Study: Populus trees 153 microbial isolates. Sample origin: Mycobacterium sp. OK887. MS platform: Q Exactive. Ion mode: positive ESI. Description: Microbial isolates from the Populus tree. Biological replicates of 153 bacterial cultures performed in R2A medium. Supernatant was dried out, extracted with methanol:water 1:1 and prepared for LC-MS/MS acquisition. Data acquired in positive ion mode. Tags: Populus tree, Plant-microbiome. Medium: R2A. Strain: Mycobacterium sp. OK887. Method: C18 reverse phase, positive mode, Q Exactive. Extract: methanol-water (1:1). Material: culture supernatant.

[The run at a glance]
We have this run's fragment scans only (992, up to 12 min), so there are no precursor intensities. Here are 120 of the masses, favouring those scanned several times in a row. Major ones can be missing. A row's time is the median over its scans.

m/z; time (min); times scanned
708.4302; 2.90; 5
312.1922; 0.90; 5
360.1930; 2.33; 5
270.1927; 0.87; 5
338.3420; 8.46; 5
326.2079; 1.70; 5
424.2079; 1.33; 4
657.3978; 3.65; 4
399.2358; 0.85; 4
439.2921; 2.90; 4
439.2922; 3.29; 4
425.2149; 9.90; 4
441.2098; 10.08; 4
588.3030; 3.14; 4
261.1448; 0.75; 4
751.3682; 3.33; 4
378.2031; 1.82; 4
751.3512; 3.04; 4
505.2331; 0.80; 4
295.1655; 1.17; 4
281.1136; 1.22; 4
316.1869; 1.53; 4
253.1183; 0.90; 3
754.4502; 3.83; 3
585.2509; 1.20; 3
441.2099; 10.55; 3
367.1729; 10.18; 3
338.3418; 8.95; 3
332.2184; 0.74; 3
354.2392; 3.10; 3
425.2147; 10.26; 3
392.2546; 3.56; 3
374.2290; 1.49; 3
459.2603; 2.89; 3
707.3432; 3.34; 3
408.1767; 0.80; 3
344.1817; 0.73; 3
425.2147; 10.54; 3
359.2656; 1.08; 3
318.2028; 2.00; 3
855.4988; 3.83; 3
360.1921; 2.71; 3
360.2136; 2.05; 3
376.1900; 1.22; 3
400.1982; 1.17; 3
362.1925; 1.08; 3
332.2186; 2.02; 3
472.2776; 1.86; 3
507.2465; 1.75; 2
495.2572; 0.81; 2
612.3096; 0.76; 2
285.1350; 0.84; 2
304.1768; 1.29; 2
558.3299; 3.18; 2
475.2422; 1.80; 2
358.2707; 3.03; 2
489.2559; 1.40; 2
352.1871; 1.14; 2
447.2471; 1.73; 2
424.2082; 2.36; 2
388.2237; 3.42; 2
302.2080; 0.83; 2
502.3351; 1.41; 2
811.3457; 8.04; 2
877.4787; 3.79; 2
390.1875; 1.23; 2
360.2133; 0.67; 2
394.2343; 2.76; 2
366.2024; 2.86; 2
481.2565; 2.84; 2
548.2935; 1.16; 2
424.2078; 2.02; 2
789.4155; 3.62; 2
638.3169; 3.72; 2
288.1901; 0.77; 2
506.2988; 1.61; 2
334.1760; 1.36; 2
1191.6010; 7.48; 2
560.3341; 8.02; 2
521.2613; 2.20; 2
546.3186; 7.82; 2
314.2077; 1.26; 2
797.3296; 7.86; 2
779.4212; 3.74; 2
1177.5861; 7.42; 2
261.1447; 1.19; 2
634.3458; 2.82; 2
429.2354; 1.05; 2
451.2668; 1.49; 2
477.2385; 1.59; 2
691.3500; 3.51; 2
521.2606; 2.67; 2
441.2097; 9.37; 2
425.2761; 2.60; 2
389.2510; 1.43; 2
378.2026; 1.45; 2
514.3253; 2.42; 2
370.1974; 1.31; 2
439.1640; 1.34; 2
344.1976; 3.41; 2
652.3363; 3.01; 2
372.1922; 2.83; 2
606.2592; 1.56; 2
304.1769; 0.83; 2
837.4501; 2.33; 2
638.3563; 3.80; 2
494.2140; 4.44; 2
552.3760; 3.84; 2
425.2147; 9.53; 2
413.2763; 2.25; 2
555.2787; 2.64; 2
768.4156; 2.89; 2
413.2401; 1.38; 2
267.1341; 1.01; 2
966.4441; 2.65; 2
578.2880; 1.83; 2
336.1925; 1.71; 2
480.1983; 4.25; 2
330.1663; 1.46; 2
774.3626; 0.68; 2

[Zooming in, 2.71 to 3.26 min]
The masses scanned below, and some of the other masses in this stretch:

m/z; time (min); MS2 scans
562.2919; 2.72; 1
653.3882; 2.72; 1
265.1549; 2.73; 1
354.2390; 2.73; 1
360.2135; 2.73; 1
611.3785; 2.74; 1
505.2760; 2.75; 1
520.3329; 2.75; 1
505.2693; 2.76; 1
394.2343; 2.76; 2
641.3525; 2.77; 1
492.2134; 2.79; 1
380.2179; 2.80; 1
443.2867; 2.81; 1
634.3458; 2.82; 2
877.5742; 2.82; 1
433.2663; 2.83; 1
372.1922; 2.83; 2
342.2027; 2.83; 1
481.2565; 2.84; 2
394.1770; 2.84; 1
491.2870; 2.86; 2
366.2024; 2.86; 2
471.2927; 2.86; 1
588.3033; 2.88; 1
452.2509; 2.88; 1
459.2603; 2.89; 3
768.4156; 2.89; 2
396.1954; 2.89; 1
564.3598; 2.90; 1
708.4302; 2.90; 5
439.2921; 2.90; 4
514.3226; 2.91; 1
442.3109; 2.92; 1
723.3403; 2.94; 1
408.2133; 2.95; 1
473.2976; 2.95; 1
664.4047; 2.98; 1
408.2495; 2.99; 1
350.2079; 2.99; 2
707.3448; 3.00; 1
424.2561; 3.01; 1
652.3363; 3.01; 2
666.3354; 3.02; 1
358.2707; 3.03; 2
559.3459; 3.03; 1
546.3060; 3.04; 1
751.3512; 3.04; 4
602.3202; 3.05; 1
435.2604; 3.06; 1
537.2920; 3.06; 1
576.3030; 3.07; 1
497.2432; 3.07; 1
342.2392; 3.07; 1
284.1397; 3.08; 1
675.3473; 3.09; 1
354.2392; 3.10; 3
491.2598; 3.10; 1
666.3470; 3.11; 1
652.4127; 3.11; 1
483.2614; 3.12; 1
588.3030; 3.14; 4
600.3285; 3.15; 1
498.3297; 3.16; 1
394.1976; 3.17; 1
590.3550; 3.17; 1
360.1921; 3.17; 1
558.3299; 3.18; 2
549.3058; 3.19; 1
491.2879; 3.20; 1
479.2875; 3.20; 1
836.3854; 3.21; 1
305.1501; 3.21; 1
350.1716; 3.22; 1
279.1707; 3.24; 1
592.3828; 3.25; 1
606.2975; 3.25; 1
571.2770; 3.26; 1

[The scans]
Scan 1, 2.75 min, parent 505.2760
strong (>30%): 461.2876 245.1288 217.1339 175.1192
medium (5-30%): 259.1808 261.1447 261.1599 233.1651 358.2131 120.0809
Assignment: Best ion formula, uncertain: C24H37N6O6+.
Annotated peaks:
- 175.1192 C6H15N4O2+
- 217.1339 C13H17N2O+
- 233.1651 C14H21N2O+
- 245.1288 C14H17N2O2+
- 259.1808 C16H23N2O+
- 261.1447 C11H21N2O5+
- 261.1599 C15H21N2O2+
- 358.2131 C20H28N3O3+
- 461.2876 C23H37N6O4+ (loss of CO2)

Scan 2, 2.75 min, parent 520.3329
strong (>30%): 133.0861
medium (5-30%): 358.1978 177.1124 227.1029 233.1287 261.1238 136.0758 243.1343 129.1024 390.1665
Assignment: Likely undecaethylene glycol, OCCOCCOCCOCCOCCOCCOCCOCCOCCOCCOCCO or a close isomer (C22H46O12, [M+NH4]+). Likely class: Organooxygen compounds.
Annotated peaks:
- 133.0861 C6H13O3+
- 177.1124 C8H17O4+
Chance of each structure for C22H46O12 [M+NH4]+:
- undecaethylene glycol, OCCOCCOCCOCCOCCOCCOCCOCCOCCOCCOCCO: 0.39
- not listed: 0.61

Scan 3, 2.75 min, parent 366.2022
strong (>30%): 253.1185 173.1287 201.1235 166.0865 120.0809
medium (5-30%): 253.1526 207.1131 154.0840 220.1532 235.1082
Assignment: [M+H]+ of C18H27N3O5; a weak lead is Ser-Leu-Phe, CC(C)CC(NC(=O)C(N)CO)C(=O)NC(Cc1ccccc1)C(=O)O or something close to it. Likely class: Polypeptides.
Annotated peaks:
- 166.0865 C9H12NO2+
- 173.1287 C8H17N2O2+
- 201.1235 C9H17N2O3+
- 207.1131 C11H15N2O2+
- 235.1082 C12H15N2O3+
- 253.1185 C12H17N2O4+

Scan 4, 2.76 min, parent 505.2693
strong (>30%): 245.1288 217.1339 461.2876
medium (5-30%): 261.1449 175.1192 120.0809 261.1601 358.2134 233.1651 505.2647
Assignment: Formula: undetermined. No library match.

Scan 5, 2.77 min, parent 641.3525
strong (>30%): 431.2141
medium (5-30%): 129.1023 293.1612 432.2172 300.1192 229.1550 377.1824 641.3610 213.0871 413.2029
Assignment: C29H49N6O10+; most likely C29H48N6O10 as [M+H]+. No structure assigned. This scan alone may not settle the call.
Annotated peaks:
- 213.0871 C9H13N2O4+
- 229.1550 C11H21N2O3+
- 293.1612 C14H21N4O3+
- 300.1192 C12H18N3O6+
- 413.2029 C18H29N4O7+
- 431.2141 C18H31N4O8+

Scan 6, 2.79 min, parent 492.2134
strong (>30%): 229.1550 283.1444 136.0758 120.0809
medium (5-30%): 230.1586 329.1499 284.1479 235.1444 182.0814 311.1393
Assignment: [M+H]+ of C27H29N3O6; a weak lead is Tyr-Phe-Tyr, NC(Cc1ccc(O)cc1)C(=O)NC(Cc1ccccc1)C(=O)NC(Cc1ccc(O)cc1)C(=O)O or something close to it. Likely class: Polypeptides.
Annotated peaks:
- 136.0758 C8H10NO+
- 182.0814 C9H12NO3+
- 229.1550 C11H21N2O3+
- 235.1444 C13H19N2O2+
- 283.1444 C17H19N2O2+
- 311.1393 C18H19N2O3+
- 329.1499 C18H21N2O4+
Chance of each structure for C27H29N3O6 [M+H]+:
- Tyr-Phe-Tyr, NC(Cc1ccc(O)cc1)C(=O)NC(Cc1ccccc1)C(=O)NC(Cc1ccc(O)cc1)C(=O)O: 0.27
- Phe-Tyr-Tyr, NC(Cc1ccccc1)C(=O)NC(Cc1ccc(O)cc1)C(=O)NC(Cc1ccc(O)cc1)C(=O)O: 0.09
- not listed: 0.64

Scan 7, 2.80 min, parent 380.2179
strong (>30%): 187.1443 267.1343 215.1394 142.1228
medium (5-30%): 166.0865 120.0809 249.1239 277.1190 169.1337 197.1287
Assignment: [M+H]+ of C19H29N3O5; a weak lead is Leu-Thr-Phe, CC(C)CC(N)C(=O)NC(C(=O)NC(Cc1ccccc1)C(=O)O)C(C)O or something close to it. Likely class: Polypeptides.
Annotated peaks:
- 142.1228 C8H16NO+
- 166.0865 C9H12NO2+
- 169.1337 C9H17N2O+
- 187.1443 C9H19N2O2+
- 197.1287 C10H17N2O2+
- 215.1394 C10H19N2O3+
- 249.1239 C13H17N2O3+
- 267.1343 C13H19N2O4+
- 277.1190 C14H17N2O4+

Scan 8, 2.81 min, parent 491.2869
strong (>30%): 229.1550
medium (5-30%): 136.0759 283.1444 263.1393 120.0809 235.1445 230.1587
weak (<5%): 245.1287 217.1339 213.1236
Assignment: C25H39N4O6+; most likely C25H38N4O6 as [M+H]+. No structure assigned.
Annotated peaks:
- 136.0759 C8H10NO+
- 229.1550 C11H21N2O3+
- 235.1445 C13H19N2O2+
- 245.1287 C14H17N2O2+
- 263.1393 C14H19N2O3+
- 283.1444 C17H19N2O2+

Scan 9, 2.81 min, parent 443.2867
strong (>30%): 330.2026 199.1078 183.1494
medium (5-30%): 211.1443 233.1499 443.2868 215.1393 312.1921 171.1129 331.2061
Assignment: C21H39N4O6+; most likely C21H38N4O6 as [M+H]+. No structure assigned. Likely class: Polypeptides.
Annotated peaks:
- 171.1129 C8H15N2O2+
- 183.1494 C10H19N2O+
- 199.1078 C9H15N2O3+
- 211.1443 C11H19N2O2+
- 215.1393 C10H19N2O3+
- 233.1499 C10H21N2O4+
- 312.1921 C15H26N3O4+
- 330.2026 C15H28N3O5+
- 443.2868 C21H39N4O6+ precursor

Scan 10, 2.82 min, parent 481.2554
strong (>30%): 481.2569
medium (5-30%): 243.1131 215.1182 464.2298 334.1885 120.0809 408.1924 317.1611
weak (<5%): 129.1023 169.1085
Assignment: Best ion formula, uncertain: C25H33N6O4+.
Annotated peaks:
- 169.1085 C7H13N4O+
- 215.1182 C13H15N2O+
- 243.1131 C14H15N2O2+
- 317.1611 C16H21N4O3+
- 334.1885 C16H24N5O3+
- 408.1924 C23H26N3O4+ (loss of C2H7N3)
- 464.2298 C25H30N5O4+ (loss of NH3)
- 481.2569 C25H33N6O4+ precursor

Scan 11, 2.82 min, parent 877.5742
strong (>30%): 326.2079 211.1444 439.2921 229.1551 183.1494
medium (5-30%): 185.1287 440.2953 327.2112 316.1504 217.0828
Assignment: Best ion formula, uncertain: C44H77N8O10+.
Annotated peaks:
- 183.1494 C10H19N2O+
- 185.1287 C9H17N2O2+
- 211.1444 C11H19N2O2+
- 229.1551 C11H21N2O3+
- 316.1504 C13H22N3O6+

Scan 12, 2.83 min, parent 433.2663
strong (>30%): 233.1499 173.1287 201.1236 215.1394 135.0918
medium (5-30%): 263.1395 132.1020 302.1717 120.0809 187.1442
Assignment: C19H37N4O7+; most likely C19H36N4O7 as [M+H]+. No structure assigned.
Annotated peaks:
- 132.1020 C6H14NO2+
- 135.0918 C8H11N2+
- 173.1287 C8H17N2O2+
- 187.1442 C9H19N2O2+
- 201.1236 C9H17N2O3+
- 215.1394 C10H19N2O3+
- 233.1499 C10H21N2O4+
- 302.1717 C13H24N3O5+

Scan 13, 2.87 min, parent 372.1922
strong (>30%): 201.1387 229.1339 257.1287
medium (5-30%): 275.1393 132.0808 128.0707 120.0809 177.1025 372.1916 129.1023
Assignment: C20H26N3O4+; most likely C20H25N3O4 as [M+H]+. No structure assigned. Likely class: Carboxylic acids and derivatives.
Annotated peaks:
- 128.0707 C6H10NO2+
- 132.0808 C9H10N+
- 177.1025 C10H13N2O+
- 201.1387 C13H17N2+
- 229.1339 C14H17N2O+
- 257.1287 C15H17N2O2+
- 275.1393 C15H19N2O3+ (loss of C5H7NO)
- 372.1916 C20H26N3O4+ precursor

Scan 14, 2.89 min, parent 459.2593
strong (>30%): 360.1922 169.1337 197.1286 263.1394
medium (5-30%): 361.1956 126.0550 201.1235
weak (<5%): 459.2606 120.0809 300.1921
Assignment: C24H35N4O5+; most likely C24H34N4O5 as [M+H]+. No structure assigned. Likely class: Polypeptides.
Annotated peaks:
- 126.0550 C6H8NO2+
- 169.1337 C9H17N2O+
- 197.1286 C10H17N2O2+
- 201.1235 C9H17N2O3+
- 263.1394 C14H19N2O3+
- 300.1921 C14H26N3O4+
- 360.1922 C19H26N3O4+ (loss of C5H9NO)
- 459.2606 C24H35N4O5+ precursor
Chance of each structure for C24H34N4O5 [M+H]+:
- CC(C)C(N)C(=O)N1CCCC1C(=O)N1CCCC1C(=O)NC(Cc1ccccc1)C(=O)O (in silico): 0.23
- not listed: 0.77

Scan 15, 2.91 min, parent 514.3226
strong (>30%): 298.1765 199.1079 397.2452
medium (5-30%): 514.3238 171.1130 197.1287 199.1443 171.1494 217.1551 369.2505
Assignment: C24H44N5O7+; most likely C24H43N5O7 as [M+H]+. No structure assigned. Likely class: Polypeptides.
Annotated peaks:
- 171.1130 C8H15N2O2+
- 171.1494 C9H19N2O+
- 197.1287 C10H17N2O2+
- 199.1079 C9H15N2O3+
- 199.1443 C10H19N2O2+
- 217.1551 C10H21N2O3+
- 298.1765 C14H24N3O4+
- 369.2505 C18H33N4O4+
- 397.2452 C19H33N4O5+
- 514.3238 C24H44N5O7+ precursor
Chance of each structure for C24H43N5O7 [M+H]+:
- CC(C)C(NC(=O)C(NC(=O)C(NC(=O)C1CCCN1C(=O)C(N)C(C)O)C(C)C)C(C)C)C(=O)O (in silico): 0.11
- not listed: 0.89

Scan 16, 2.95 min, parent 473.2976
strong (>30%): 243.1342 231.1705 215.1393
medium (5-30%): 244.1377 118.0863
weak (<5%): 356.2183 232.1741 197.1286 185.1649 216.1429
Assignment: C22H41N4O7+; most likely C22H40N4O7 as [M+H]+. No structure assigned.
Annotated peaks:
- 118.0863 C5H12NO2+
- 215.1393 C10H19N2O3+
- 231.1705 C11H23N2O3+
- 243.1342 C11H19N2O4+
- 356.2183 C17H30N3O5+

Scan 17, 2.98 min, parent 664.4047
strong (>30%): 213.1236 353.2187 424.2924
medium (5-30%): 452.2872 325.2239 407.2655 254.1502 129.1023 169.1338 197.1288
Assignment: C32H54N7O8+; most likely C32H53N7O8 as [M+H]+. No structure assigned. Likely class: Polypeptides.
Annotated peaks:
- 169.1338 C9H17N2O+
- 197.1288 C10H17N2O2+
- 213.1236 C10H17N2O3+
- 254.1502 C12H20N3O3+
- 325.2239 C16H29N4O3+
- 452.2872 C22H38N5O5+

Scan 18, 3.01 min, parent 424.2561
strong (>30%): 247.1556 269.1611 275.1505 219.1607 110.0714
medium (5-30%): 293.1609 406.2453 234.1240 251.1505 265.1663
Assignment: C20H34N5O5+; most likely C20H33N5O5 as [M+H]+. No structure assigned. Likely class: Polypeptides.
Annotated peaks:
- 110.0714 C5H8N3+
- 219.1607 C12H19N4+
- 234.1240 C12H16N3O2+
- 247.1556 C13H19N4O+
- 251.1505 C12H19N4O2+
- 265.1663 C13H21N4O2+
- 269.1611 C12H21N4O3+
- 275.1505 C14H19N4O2+
- 293.1609 C14H21N4O3+
- 406.2453 C20H32N5O4+ (loss of H2O)

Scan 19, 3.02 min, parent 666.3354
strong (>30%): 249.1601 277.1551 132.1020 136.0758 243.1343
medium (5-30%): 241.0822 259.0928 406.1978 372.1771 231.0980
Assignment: C31H48N5O11+; most likely C31H47N5O11 as [M+H]+. No structure assigned. Likely class: Polypeptides.
Annotated peaks:
- 132.1020 C6H14NO2+
- 136.0758 C8H10NO+
- 231.0980 C9H15N2O5+
- 241.0822 C10H13N2O5+
- 243.1343 C11H19N2O4+
- 249.1601 C14H21N2O2+
- 259.0928 C10H15N2O6+
- 277.1551 C15H21N2O3+
- 372.1771 C16H26N3O7+
- 406.1978 C20H28N3O6+

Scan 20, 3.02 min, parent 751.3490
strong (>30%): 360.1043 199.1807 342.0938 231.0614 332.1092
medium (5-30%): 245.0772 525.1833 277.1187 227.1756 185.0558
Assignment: C34H51N6O13+; most likely C34H50N6O13 as [M+H]+. No structure assigned. Likely class: Carboxylic acids and derivatives.
Annotated peaks:
- 185.0558 C7H9N2O4+
- 199.1807 C11H23N2O+
- 227.1756 C12H23N2O2+
- 231.0614 C8H11N2O6+
- 245.0772 C9H13N2O6+
- 277.1187 C14H17N2O4+
- 332.1092 C12H18N3O8+
- 342.0938 C13H16N3O8+
- 360.1043 C13H18N3O9+
- 525.1833 C22H29N4O11+

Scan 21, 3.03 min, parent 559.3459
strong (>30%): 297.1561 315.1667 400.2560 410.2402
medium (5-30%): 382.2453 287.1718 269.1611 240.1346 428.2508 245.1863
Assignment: C25H47N6O8+; most likely C25H46N6O8 as [M+H]+. No structure assigned. Likely class: Carboxylic acids and derivatives.
Annotated peaks:
- 240.1346 C11H18N3O3+
- 245.1863 C12H25N2O3+
- 269.1611 C12H21N4O3+
- 287.1718 C12H23N4O4+
- 297.1561 C13H21N4O4+
- 315.1667 C13H23N4O5+
- 400.2560 C18H34N5O5+
- 410.2402 C19H32N5O5+
- 428.2508 C19H34N5O6+

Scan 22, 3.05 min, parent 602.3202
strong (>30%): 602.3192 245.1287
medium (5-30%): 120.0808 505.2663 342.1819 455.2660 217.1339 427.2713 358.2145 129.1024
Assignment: C30H44N5O8+; most likely C30H43N5O8 as [M+H]+. No structure assigned. Likely class: Polypeptides.
Annotated peaks:
- 217.1339 C13H17N2O+
- 245.1287 C14H17N2O2+
- 342.1819 C19H24N3O3+
- 427.2713 C24H35N4O3+
- 505.2663 C25H37N4O7+ (loss of C5H7NO)
- 602.3192 C30H44N5O8+ precursor

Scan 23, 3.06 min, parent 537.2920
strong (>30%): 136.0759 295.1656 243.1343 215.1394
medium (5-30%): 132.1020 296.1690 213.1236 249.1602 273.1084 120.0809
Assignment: C26H41N4O8+; most likely C26H40N4O8 as [M+H]+. No structure assigned. Likely class: Polypeptides.
Annotated peaks:
- 132.1020 C6H14NO2+
- 136.0759 C8H10NO+
- 213.1236 C10H17N2O3+
- 215.1394 C10H19N2O3+
- 243.1343 C11H19N2O4+
- 249.1602 C14H21N2O2+
- 273.1084 C11H17N2O6+
- 295.1656 C15H23N2O4+

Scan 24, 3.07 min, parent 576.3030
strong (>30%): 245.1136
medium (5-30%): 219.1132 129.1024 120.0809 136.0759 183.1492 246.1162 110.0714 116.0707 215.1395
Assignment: C28H42N5O8+; most likely C28H41N5O8 as [M+H]+. No structure assigned.
Annotated peaks:
- 110.0714 C5H8N3+
- 116.0707 C5H10NO2+
- 136.0759 C8H10NO+
- 183.1492 C10H19N2O+
- 215.1395 C10H19N2O3+
- 219.1132 C12H15N2O2+
- 245.1136 C10H17N2O5+
Chance of each structure for C28H41N5O8 [M+H]+:
- CC(C)CC(NC(=O)C(Cc1ccccc1)NC(=O)C(C)N)C(=O)N1CCCC1C(=O)NC(CCC(=O)O)C(=O)O (in silico): 0.11
- not listed: 0.89

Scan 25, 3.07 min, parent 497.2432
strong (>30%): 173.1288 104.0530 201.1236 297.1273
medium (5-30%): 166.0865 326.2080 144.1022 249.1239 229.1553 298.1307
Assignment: C23H37N4O6S+; most likely C23H36N4O6S as [M+H]+. No structure assigned.
Annotated peaks:
- 104.0530 C4H10NS+
- 144.1022 C7H14NO2+
- 166.0865 C9H12NO2+
- 173.1288 C8H17N2O2+
- 201.1236 C9H17N2O3+
- 229.1553 C11H21N2O3+
- 249.1239 C13H17N2O3+
- 297.1273 C14H21N2O3S+
- 326.2080 C16H28N3O4+

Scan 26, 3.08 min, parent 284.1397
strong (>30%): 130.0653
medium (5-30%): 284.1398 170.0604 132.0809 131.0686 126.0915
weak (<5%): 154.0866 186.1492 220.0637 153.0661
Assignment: [M+H]+ of cyclo(L-Trp-L-Pro) (C16H17N3O2); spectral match. O=C1NC(Cc2c[nH]c3ccccc23)C(=O)N2CCCC12. Compound class: Carboxylic acids and derivatives.
Annotated peaks:
- 130.0653 C9H8N+ indolylmethyl (quinolinium)
- 132.0809 C9H10N+ from *Cc1c[nH]c2ccccc12
- 153.0661 C7H9N2O2+ from *C1NC(=O)C2CCCN2C1=O
- 170.0604 C11H8NO+
- 284.1398 C16H18N3O2+ precursor

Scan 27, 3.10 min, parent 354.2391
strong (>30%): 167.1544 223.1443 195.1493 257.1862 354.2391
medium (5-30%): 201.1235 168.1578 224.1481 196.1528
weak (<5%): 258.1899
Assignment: C18H32N3O4+; most likely C18H31N3O4 as [M+H]+. No structure assigned. Likely class: Carboxylic acids and derivatives.
Annotated peaks:
- 167.1544 C10H19N2+
- 195.1493 C11H19N2O+
- 201.1235 C9H17N2O3+
- 223.1443 C12H19N2O2+
- 257.1862 C13H25N2O3+ (loss of C5H7NO)
- 354.2391 C18H32N3O4+ precursor

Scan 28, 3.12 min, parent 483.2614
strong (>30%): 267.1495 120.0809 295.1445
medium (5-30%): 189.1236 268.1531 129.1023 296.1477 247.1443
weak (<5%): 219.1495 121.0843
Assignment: C26H35N4O5+; most likely C26H34N4O5 as [M+H]+. No structure assigned. Likely class: Polypeptides.
Annotated peaks:
- 189.1236 C8H17N2O3+
- 219.1495 C13H19N2O+
- 247.1443 C14H19N2O2+
- 267.1495 C17H19N2O+
- 295.1445 C18H19N2O2+
Chance of each structure for C26H34N4O5 [M+H]+:
- CC(NC(=O)C(NC(=O)C(Cc1ccccc1)NC(=O)C(N)Cc1ccccc1)C(C)C)C(=O)O (in silico): 0.14
- not listed: 0.86

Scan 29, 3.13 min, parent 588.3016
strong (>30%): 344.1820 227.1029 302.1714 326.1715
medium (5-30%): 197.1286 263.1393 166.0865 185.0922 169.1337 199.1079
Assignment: C29H42N5O8+; most likely C29H41N5O8 as [M+H]+. No structure assigned. Likely class: Polypeptides.
Annotated peaks:
- 166.0865 C9H12NO2+
- 169.1337 C9H17N2O+
- 185.0922 C8H13N2O3+
- 197.1286 C10H17N2O2+
- 199.1079 C9H15N2O3+
- 227.1029 C10H15N2O4+
- 263.1393 C14H19N2O3+
- 302.1714 C13H24N3O5+
- 326.1715 C15H24N3O5+
- 344.1820 C15H26N3O6+

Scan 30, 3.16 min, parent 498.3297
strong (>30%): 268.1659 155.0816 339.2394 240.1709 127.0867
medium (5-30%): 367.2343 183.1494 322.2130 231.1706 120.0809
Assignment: C24H44N5O6+; most likely C24H43N5O6 as [M+H]+. No structure assigned. Likely class: Polypeptides.
Annotated peaks:
- 127.0867 C6H11N2O+
- 155.0816 C7H11N2O2+
- 183.1494 C10H19N2O+
- 231.1706 C11H23N2O3+
- 240.1709 C12H22N3O2+
- 268.1659 C13H22N3O3+
- 322.2130 C17H28N3O3+
- 339.2394 C17H31N4O3+
- 367.2343 C18H31N4O4+

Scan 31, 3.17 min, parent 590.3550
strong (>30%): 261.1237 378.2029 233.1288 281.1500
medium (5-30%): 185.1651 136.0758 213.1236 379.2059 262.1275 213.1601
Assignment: C30H48N5O7+; most likely C30H47N5O7 as [M+H]+. No structure assigned. Likely class: Polypeptides.
Annotated peaks:
- 136.0758 C8H10NO+
- 185.1651 C10H21N2O+
- 213.1236 C10H17N2O3+
- 213.1601 C11H21N2O2+
- 233.1288 C13H17N2O2+
- 261.1237 C14H17N2O3+
- 281.1500 C14H21N2O4+
- 378.2029 C19H28N3O5+

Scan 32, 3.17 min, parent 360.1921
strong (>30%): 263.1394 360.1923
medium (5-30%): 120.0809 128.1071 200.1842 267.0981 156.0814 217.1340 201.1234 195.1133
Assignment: Composition C19H26N3O4+; not identified further. Likely class: Polypeptides. Possibly formed in the source.
Annotated peaks:
- 128.1071 C7H14NO+
- 156.0814 C11H10N+
- 195.1133 C10H15N2O2+
- 201.1234 C9H17N2O3+
- 217.1340 C13H17N2O+
- 263.1394 C14H19N2O3+ (loss of C5H7NO)
- 360.1923 C19H26N3O4+ precursor

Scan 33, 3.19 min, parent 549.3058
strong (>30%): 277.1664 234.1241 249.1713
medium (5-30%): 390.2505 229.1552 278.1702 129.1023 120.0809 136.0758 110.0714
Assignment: Best ion formula, uncertain: C26H41N6O7+. This scan alone may not settle the call.
Annotated peaks:
- 110.0714 C5H8N3+
- 136.0758 C8H10NO+
- 229.1552 C11H21N2O3+
- 234.1241 C12H16N3O2+
- 249.1713 C13H21N4O+
- 277.1664 C14H21N4O2+

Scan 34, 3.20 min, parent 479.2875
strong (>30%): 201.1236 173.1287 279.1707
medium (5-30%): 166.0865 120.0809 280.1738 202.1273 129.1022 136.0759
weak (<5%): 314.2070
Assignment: Composition C24H39N4O6+; not identified further. Likely class: Polypeptides. Possibly formed in the source.
Annotated peaks:
- 136.0759 C8H10NO+
- 166.0865 C9H12NO2+
- 173.1287 C8H17N2O2+
- 201.1236 C9H17N2O3+
- 279.1707 C15H23N2O3+
- 314.2070 C15H28N3O4+

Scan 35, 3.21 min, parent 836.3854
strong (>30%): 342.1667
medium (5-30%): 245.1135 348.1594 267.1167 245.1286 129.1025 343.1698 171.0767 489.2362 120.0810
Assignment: Low-mass fragments fit 171.0767 C7H11N2O3+. Formula: undetermined. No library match.

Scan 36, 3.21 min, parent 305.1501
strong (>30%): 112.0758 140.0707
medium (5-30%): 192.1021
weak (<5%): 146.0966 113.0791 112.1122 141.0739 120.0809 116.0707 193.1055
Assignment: C16H21N2O4+; most likely C16H20N2O4 as [M+H]+. No structure assigned. Likely class: Carboxylic acids and derivatives.
Annotated peaks:
- 112.0758 C6H10NO+
- 140.0707 C7H10NO2+
- 146.0966 C10H12N+
- 192.1021 C11H14NO2+
Chance of each structure for C16H20N2O4 [M+H]+:
- CC(=O)N1CCCC1C(=O)NC(Cc1ccccc1)C(=O)O: 0.28
- CC(=O)NC(Cc1ccccc1)C(=O)N1CCCC1C(=O)O: 0.06
- not listed: 0.66

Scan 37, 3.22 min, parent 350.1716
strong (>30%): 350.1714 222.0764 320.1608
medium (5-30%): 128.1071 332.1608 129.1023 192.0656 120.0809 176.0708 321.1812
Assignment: C17H24N3O5+; most likely C17H23N3O5 as [M+H]+. No structure assigned.
Annotated peaks:
- 128.1071 C7H14NO+
- 176.0708 C10H10NO2+
- 192.0656 C10H10NO3+
- 222.0764 C11H12NO4+
- 320.1608 C16H22N3O4+ (loss of CH2O)
- 332.1608 C17H22N3O4+ (loss of H2O)
- 350.1714 C17H24N3O5+ precursor

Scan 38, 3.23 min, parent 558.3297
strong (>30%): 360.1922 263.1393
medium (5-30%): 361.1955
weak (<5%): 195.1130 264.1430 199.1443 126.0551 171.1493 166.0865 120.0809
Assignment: Likely CC(C)C(N)C(=O)NC(C(=O)N1CCCC1C(=O)N1CCCC1C(=O)NC(Cc1ccccc1)C(=O)O)C(C)C or a close isomer (C29H43N5O6, [M+H]+). Likely class: Polypeptides.
Annotated peaks:
- 195.1130 C10H15N2O2+
- 263.1393 C14H19N2O3+
- 360.1922 C19H26N3O4+

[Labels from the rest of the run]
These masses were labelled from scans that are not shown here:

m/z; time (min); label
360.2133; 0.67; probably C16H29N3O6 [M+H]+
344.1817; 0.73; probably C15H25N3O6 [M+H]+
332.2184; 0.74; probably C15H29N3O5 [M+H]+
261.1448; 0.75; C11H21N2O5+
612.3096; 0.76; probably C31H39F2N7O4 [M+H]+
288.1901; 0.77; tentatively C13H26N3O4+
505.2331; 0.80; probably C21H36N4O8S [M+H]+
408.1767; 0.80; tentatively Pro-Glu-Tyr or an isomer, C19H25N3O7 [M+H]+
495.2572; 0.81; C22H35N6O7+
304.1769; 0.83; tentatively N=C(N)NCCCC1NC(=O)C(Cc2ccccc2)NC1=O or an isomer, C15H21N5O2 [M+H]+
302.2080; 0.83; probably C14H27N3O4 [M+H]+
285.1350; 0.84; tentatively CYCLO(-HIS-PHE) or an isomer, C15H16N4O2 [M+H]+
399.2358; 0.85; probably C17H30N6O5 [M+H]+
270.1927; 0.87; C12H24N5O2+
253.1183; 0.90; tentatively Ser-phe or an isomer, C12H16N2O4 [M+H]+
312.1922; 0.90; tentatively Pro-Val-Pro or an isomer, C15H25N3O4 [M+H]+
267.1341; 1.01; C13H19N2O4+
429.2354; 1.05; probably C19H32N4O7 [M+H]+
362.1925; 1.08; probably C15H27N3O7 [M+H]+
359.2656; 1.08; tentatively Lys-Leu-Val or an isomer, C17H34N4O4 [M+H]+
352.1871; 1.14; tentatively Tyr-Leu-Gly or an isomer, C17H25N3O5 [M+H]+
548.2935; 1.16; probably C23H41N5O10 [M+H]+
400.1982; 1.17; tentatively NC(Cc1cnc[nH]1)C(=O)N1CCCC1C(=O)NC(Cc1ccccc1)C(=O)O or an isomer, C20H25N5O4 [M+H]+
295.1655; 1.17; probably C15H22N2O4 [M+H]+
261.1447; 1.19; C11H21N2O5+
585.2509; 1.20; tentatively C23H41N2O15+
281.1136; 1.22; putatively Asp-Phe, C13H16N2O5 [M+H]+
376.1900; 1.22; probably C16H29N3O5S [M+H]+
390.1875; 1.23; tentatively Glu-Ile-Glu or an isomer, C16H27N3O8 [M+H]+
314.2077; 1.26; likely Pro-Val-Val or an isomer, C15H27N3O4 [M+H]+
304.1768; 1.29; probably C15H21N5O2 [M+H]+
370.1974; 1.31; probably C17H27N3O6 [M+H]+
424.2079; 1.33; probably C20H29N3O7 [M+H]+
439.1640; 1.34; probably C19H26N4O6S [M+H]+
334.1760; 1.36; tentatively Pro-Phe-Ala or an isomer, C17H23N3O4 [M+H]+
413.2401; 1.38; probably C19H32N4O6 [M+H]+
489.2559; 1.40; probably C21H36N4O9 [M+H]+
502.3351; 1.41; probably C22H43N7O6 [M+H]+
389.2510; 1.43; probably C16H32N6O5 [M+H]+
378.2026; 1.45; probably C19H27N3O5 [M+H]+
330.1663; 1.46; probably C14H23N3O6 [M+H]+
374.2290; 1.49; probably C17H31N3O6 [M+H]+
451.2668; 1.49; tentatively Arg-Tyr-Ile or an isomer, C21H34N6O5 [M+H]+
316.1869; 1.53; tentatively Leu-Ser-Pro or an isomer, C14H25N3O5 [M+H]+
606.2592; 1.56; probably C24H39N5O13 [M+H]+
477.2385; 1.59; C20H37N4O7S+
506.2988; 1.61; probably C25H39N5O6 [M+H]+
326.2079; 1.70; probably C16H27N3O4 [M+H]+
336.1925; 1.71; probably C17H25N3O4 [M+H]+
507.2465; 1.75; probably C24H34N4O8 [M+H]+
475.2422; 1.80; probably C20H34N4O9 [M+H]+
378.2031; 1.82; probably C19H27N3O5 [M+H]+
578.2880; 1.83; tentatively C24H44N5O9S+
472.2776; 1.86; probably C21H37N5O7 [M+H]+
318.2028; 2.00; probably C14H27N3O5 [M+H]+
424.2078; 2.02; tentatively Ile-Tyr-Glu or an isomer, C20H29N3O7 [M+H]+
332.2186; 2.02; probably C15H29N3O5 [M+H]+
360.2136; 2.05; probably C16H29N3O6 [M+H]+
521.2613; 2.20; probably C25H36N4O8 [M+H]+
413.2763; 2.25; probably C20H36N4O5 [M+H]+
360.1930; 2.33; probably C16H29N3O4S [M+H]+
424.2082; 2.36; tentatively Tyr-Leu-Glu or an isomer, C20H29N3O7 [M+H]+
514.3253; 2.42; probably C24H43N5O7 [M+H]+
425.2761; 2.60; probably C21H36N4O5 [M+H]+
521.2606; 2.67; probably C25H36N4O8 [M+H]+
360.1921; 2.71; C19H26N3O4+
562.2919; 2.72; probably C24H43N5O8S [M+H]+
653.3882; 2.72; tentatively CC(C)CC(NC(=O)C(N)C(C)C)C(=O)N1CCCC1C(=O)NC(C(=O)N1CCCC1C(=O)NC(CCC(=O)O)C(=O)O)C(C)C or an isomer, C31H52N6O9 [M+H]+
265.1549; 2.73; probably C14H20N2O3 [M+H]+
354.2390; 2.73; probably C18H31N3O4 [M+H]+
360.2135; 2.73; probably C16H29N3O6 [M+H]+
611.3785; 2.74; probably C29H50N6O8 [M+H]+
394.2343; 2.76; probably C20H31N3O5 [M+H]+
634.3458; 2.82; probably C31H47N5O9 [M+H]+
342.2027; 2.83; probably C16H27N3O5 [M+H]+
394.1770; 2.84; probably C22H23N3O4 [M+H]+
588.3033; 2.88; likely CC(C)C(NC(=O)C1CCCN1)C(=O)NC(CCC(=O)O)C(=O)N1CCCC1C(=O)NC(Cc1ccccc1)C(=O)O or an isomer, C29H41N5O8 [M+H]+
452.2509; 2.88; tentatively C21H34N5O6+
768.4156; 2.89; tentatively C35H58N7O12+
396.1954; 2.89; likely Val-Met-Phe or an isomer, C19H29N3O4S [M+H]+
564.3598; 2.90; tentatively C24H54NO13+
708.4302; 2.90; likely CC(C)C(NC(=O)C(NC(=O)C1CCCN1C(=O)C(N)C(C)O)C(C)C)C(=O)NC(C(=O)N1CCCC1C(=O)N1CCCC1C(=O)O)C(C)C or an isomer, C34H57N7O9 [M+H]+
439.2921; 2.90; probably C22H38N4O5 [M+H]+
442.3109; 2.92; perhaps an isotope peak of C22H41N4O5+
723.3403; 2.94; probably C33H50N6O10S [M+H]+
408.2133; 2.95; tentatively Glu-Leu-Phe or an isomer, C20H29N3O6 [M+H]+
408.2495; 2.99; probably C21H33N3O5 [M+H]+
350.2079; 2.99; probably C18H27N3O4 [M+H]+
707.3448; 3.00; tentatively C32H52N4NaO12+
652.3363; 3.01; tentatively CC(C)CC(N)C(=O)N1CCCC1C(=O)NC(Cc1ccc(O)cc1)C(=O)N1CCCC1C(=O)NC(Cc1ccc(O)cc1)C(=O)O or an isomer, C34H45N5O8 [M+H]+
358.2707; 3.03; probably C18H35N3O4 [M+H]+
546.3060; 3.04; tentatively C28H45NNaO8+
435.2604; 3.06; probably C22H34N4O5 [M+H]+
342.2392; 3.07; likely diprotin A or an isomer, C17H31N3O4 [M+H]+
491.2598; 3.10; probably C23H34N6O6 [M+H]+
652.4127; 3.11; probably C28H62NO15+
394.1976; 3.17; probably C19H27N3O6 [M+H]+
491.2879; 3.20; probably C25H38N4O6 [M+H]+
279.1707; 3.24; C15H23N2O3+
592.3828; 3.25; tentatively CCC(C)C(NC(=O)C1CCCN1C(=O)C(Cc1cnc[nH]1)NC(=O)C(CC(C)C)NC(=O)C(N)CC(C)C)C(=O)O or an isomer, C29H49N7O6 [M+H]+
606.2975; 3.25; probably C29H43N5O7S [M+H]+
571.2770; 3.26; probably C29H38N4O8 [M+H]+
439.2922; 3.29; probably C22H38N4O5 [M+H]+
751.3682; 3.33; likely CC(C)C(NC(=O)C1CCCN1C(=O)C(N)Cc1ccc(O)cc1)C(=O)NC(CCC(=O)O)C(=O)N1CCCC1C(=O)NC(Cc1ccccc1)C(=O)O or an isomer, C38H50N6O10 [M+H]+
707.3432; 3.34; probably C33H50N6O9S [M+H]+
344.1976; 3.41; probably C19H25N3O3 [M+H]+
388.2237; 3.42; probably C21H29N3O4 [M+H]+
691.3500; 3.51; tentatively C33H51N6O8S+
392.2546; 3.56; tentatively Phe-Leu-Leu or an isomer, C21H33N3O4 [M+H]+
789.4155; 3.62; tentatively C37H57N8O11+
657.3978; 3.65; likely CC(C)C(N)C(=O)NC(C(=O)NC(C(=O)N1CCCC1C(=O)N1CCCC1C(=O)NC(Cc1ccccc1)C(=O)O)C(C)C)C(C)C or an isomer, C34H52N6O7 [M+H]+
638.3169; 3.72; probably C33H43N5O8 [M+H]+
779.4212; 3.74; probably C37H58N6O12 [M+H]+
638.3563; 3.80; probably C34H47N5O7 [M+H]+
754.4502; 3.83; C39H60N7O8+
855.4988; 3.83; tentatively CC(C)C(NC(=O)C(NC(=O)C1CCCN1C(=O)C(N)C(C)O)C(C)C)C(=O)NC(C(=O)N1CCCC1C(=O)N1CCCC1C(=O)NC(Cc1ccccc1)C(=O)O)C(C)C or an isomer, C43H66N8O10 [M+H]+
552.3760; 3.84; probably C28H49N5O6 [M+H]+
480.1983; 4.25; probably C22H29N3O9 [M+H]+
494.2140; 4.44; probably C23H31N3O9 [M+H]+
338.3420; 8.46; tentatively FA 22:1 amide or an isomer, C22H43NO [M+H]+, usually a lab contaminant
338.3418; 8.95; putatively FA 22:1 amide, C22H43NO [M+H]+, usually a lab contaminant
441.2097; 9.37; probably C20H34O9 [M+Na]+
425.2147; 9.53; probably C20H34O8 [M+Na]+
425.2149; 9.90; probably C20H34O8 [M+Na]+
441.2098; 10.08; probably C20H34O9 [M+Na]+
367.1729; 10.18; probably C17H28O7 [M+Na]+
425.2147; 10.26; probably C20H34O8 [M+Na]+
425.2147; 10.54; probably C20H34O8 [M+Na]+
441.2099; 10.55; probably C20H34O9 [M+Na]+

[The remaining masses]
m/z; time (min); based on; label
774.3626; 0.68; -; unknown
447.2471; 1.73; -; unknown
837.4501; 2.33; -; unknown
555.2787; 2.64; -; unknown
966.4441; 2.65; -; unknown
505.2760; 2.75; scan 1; tentatively C24H37N6O6+
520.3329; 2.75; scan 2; likely undecaethylene glycol or an isomer, C22H46O12 [M+NH4]+, usually a lab contaminant
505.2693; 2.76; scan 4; unknown
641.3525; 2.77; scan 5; probably C29H48N6O10 [M+H]+
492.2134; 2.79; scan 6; tentatively Tyr-Phe-Tyr or an isomer, C27H29N3O6 [M+H]+
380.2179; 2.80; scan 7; tentatively Leu-Thr-Phe or an isomer, C19H29N3O5 [M+H]+
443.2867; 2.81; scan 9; probably C21H38N4O6 [M+H]+
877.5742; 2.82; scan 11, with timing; probably [2M+H]+ of the molecule that gives 439.2921 (C22H38N4O5)
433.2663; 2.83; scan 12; probably C19H36N4O7 [M+H]+
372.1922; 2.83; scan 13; probably C20H25N3O4 [M+H]+
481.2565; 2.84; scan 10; tentatively C25H33N6O4+
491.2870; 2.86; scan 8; probably C25H38N4O6 [M+H]+
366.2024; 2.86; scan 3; tentatively Ser-Leu-Phe or an isomer, C18H27N3O5 [M+H]+
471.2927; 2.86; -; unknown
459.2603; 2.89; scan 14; probably C24H34N4O5 [M+H]+
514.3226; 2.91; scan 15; probably C24H43N5O7 [M+H]+
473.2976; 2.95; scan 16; probably C22H40N4O7 [M+H]+
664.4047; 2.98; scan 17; probably C32H53N7O8 [M+H]+
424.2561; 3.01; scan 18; probably C20H33N5O5 [M+H]+
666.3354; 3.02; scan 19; probably C31H47N5O11 [M+H]+
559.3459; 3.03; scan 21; probably C25H46N6O8 [M+H]+
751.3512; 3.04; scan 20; probably C34H50N6O13 [M+H]+
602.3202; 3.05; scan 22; probably C30H43N5O8 [M+H]+
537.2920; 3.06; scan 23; probably C26H40N4O8 [M+H]+
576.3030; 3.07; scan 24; probably C28H41N5O8 [M+H]+
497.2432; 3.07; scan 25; probably C23H36N4O6S [M+H]+
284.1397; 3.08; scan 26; putatively cyclo(L-Trp-L-Pro), C16H17N3O2 [M+H]+
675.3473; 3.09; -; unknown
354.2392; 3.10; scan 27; probably C18H31N3O4 [M+H]+
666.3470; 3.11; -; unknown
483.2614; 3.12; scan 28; probably C26H34N4O5 [M+H]+
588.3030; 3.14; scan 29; probably C29H41N5O8 [M+H]+
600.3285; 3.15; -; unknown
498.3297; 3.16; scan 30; probably C24H43N5O6 [M+H]+
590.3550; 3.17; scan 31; probably C30H47N5O7 [M+H]+
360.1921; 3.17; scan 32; C19H26N3O4+
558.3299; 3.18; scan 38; likely CC(C)C(N)C(=O)NC(C(=O)N1CCCC1C(=O)N1CCCC1C(=O)NC(Cc1ccccc1)C(=O)O)C(C)C or an isomer, C29H43N5O6 [M+H]+
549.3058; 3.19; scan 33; tentatively C26H41N6O7+
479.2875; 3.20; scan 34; C24H39N4O6+
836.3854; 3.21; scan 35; unknown
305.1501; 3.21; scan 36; probably C16H20N2O4 [M+H]+
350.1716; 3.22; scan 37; probably C17H23N3O5 [M+H]+
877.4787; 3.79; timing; probably [M+Na]+ of the molecule that gives 855.4988 (C43H66N8O10)
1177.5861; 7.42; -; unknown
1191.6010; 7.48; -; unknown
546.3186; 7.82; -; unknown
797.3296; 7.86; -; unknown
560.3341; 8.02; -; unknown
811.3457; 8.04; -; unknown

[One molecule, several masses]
- At 2.90 min, 2 masses probably come from one molecule, C22H38N4O5: 439.2921 [M+H]+ and 877.5742 [2M+H]+.
- At 3.83 min, 2 masses probably come from one molecule, tentatively CC(C)C(NC(=O)C(NC(=O)C1CCCN1C(=O)C(N)C(C)O)C(C)C)C(=O)NC(C(=O)N1CCCC1C(=O)N1CCCC1C(=O)NC(Cc1ccccc1)C(=O)O)C(C)C or an isomer (C43H66N8O10): 855.4988 [M+H]+ and 877.4787 [M+Na]+.